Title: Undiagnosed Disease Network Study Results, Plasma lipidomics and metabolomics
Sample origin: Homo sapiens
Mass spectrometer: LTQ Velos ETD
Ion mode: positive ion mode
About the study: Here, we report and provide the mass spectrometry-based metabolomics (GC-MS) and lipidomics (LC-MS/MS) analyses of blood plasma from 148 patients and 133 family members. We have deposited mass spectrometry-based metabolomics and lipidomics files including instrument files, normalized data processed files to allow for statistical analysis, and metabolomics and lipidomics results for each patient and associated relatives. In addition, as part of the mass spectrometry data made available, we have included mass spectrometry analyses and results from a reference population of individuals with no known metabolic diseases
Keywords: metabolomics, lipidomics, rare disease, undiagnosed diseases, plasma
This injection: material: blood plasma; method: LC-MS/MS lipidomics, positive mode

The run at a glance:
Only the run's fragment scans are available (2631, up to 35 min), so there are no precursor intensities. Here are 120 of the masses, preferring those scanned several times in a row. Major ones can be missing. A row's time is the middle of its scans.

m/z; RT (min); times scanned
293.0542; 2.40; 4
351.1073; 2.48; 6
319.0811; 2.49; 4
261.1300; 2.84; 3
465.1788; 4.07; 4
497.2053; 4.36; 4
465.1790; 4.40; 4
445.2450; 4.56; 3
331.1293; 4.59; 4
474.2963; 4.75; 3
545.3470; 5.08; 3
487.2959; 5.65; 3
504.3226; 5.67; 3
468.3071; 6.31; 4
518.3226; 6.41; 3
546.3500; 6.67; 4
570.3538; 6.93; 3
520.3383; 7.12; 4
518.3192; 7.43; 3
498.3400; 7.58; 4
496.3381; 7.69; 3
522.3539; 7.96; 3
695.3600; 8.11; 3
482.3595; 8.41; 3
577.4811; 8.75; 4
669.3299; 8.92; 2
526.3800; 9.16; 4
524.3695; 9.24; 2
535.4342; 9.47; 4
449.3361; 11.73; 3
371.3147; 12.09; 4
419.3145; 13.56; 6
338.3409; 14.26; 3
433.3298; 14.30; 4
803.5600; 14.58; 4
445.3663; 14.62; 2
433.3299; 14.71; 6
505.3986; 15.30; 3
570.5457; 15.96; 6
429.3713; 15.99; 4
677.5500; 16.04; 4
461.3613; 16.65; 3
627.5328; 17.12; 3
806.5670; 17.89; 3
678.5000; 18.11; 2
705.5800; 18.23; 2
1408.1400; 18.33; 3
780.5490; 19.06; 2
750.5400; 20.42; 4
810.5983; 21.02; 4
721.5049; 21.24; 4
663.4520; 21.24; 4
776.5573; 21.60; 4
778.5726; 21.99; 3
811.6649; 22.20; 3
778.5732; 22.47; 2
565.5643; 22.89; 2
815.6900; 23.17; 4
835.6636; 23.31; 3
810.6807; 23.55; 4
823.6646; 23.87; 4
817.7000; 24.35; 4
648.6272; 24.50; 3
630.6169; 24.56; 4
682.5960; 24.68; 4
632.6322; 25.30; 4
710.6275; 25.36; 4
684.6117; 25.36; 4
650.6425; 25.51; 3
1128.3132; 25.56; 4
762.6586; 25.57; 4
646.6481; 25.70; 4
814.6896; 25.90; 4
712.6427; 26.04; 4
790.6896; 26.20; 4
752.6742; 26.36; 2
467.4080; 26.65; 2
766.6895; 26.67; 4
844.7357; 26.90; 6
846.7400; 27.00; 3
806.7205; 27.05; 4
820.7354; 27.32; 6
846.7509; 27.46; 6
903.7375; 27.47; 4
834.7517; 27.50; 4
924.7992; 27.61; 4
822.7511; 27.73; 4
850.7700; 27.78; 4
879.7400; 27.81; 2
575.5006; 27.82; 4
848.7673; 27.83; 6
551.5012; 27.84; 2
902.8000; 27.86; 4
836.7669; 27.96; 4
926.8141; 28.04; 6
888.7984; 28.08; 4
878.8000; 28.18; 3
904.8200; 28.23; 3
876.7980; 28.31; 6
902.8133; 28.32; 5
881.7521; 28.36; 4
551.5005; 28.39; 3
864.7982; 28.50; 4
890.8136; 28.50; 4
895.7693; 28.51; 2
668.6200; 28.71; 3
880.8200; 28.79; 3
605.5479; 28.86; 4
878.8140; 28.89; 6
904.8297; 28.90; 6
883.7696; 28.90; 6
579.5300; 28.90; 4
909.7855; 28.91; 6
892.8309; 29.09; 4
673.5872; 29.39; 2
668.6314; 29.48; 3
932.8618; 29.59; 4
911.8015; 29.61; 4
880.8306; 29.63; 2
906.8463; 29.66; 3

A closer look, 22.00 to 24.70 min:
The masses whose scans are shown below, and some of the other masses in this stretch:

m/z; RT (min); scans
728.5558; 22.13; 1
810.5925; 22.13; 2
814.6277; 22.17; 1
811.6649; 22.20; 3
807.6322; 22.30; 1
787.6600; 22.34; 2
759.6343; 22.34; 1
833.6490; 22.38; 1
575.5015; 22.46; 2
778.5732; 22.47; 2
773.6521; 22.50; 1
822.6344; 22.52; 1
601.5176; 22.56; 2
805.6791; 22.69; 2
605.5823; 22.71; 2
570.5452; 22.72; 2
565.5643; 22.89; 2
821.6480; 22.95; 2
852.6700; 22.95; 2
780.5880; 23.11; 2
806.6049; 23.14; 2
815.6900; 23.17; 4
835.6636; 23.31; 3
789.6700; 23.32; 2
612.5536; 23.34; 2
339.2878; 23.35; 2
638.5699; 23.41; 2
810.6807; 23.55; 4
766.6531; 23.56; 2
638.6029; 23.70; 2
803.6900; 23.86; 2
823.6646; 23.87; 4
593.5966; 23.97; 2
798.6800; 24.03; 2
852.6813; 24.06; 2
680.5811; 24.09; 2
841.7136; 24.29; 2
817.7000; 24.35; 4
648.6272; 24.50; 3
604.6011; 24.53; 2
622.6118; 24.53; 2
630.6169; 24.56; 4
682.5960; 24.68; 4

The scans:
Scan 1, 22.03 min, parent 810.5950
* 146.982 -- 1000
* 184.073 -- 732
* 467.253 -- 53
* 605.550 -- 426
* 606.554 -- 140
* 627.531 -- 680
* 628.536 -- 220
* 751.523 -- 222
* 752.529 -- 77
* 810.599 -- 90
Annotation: Composition C44H86NNaO8P+; not identified further. A better scan would help confirm this.
Fragment ions: m/z 810.599 C44H86NNaO8P+ (precursor); m/z 751.523 C41H77NaO8P+ (loss of C3H9N); m/z 605.550 C39H73O4+; m/z 467.253 C23H41NaO6P+; m/z 146.982 C2H5NaO4P+

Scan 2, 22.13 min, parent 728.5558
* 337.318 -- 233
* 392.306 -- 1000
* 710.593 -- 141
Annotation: Likely the lipid PE 36:1 (C41H80NO8P, [M+H-H2O]+). A better scan would help confirm this.

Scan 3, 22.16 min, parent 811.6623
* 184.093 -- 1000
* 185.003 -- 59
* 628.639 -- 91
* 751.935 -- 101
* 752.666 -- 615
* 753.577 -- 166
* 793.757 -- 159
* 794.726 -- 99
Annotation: Ion formula probably C47H92N2O6P+. A better scan would help confirm this.

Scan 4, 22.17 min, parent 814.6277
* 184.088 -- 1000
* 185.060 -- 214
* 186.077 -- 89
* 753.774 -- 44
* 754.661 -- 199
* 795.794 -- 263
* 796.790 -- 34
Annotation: A weak lead: PC 38:2, C46H88NO8P, [M+H]+. A better scan would help confirm this.
Fragment ions: m/z 185.060 C12H9O2+

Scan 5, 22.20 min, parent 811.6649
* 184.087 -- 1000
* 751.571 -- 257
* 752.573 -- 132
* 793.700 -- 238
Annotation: C47H92N2O6P+; most likely C47H91N2O6P as [M+H]+. No structure assigned. A better scan would help confirm this.
Fragment ions: m/z 184.087 C13H12O+•

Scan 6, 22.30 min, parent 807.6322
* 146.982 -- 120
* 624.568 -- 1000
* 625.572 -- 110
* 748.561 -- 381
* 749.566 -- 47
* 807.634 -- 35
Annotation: A weak lead: SM 40:2;O2, C45H89N2O6P, [M+Na]+.
Fragment ions: m/z 807.634 C45H89N2NaO6P+ (precursor); m/z 748.561 C42H80NNaO6P+ (loss of C3H9N); m/z 146.982 C2H5NaO4P+

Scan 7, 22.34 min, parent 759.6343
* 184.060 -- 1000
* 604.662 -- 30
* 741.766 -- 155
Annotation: Ion formula probably C43H88N2O6P+. A better scan would help confirm this.

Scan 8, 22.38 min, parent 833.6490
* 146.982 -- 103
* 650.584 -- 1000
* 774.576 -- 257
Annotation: Likely the lipid SM 42:3;O2 (C47H91N2O6P, [M+Na]+).
Fragment ions: m/z 774.576 C44H82NNaO6P+ (loss of C3H9N); m/z 146.982 C2H5NaO4P+

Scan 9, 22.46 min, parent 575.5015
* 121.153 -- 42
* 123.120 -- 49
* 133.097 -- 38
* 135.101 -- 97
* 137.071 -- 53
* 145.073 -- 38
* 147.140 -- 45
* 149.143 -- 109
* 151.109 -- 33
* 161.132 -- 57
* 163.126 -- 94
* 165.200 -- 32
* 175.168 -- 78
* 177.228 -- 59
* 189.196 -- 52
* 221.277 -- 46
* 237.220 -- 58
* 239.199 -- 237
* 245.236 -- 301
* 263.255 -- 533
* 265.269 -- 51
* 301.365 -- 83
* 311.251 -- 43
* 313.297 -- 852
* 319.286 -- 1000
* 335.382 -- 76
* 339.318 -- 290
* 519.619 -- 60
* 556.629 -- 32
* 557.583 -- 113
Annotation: Ion formula probably C37H67O4+.

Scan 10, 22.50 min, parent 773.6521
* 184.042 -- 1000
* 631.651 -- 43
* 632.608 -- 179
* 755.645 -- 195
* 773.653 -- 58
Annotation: Likely the lipid PE-Cer 42:1;O2 (C44H89N2O6P, [M+H]+). A better scan would help confirm this.
Fragment ions: m/z 773.653 C44H90N2O6P+ (precursor); m/z 632.608 C38H83NO3P+ (loss of C6H7NO3); m/z 631.651 C42H83N2O+ (loss of C2H7O5P)

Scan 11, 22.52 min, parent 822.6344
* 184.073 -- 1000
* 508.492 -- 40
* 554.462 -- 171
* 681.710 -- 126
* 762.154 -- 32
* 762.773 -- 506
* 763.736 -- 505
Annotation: Lipid: PC O-40:5 (C48H88NO7P, [M+H]+). Sum composition; the individual chains are not resolved.
Fragment ions: m/z 184.073 C5H15NO4P+

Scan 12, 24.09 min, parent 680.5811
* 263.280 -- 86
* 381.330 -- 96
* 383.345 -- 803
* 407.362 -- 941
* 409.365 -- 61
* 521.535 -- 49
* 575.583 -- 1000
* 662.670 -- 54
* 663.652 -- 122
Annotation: Composition C41H78NO6+; not identified further. A better scan would help confirm this.

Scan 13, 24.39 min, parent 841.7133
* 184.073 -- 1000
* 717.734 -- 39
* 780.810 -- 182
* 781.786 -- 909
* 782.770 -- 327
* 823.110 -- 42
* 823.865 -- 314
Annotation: [M+H]+ of SM 44:2;O2, C49H97N2O6P (rule-based lipid annotation).
Fragment ions: m/z 184.073 C5H15NO4P+

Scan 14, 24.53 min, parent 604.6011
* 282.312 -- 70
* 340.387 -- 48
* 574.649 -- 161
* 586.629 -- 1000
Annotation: Ion formula probably C40H78NO2+. A better scan would help confirm this. Some main peaks are unassigned, so the spectrum may be mixed.

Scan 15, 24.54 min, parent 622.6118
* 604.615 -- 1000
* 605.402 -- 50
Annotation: Composition C40H80NO3+; not identified further. A better scan would help confirm this. Some main peaks are unassigned, so the spectrum may be mixed.

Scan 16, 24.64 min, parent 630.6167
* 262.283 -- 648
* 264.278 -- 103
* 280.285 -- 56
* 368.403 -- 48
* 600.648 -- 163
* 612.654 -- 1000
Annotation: Composition C42H80NO2+; not identified further. A better scan would help confirm this. Some main peaks are unassigned, so the spectrum may be mixed.

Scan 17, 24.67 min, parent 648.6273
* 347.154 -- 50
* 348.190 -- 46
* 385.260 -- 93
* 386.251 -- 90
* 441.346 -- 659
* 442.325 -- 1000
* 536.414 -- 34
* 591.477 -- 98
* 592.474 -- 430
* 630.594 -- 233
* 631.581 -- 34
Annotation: Ion formula probably C42H82NO3+. A better scan would help confirm this.

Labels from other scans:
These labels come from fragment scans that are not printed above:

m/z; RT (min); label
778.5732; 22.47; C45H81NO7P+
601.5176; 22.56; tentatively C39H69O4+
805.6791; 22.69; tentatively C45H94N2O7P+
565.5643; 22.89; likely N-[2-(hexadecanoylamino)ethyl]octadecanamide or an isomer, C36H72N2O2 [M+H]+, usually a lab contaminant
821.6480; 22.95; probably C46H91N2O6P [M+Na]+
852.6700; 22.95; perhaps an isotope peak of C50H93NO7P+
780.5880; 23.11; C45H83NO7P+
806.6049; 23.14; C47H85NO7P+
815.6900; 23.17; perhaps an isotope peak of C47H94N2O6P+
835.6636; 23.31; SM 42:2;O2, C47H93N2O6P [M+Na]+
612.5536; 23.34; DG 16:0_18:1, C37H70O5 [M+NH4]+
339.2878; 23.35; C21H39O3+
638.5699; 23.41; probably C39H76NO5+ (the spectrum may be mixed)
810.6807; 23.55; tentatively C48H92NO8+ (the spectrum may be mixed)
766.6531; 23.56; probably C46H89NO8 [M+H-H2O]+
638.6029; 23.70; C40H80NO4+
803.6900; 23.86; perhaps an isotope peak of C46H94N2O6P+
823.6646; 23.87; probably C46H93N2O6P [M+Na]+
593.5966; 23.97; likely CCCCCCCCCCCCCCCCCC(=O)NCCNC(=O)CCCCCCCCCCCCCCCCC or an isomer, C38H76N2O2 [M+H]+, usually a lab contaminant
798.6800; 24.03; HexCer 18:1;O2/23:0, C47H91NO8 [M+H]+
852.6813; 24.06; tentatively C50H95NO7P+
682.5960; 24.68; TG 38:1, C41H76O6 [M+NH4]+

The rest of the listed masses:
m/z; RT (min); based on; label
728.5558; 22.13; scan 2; likely PE 36:1, C41H80NO8P [M+H-H2O]+
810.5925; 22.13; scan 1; probably C44H86NNaO8P+
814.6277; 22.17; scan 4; tentatively PC 38:2, C46H88NO8P [M+H]+
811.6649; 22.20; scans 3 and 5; probably C47H91N2O6P [M+H]+
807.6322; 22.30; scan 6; tentatively SM 40:2;O2, C45H89N2O6P [M+Na]+
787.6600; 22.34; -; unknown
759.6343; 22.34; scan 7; tentatively C43H88N2O6P+
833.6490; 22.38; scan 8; likely SM 42:3;O2, C47H91N2O6P [M+Na]+
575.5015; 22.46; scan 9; tentatively C37H67O4+
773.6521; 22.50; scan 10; likely PE-Cer 42:1;O2, C44H89N2O6P [M+H]+
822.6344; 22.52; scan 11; PC O-40:5, C48H88NO7P [M+H]+
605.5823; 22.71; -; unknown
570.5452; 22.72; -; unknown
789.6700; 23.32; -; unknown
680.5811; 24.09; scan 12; probably C41H78NO6+
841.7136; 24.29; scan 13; SM 44:2;O2, C49H97N2O6P [M+H]+
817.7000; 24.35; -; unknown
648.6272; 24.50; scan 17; tentatively C42H82NO3+
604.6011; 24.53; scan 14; tentatively C40H78NO2+ (the spectrum may be mixed)
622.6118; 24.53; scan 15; probably C40H80NO3+ (the spectrum may be mixed)
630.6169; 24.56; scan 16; probably C42H80NO2+ (the spectrum may be mixed)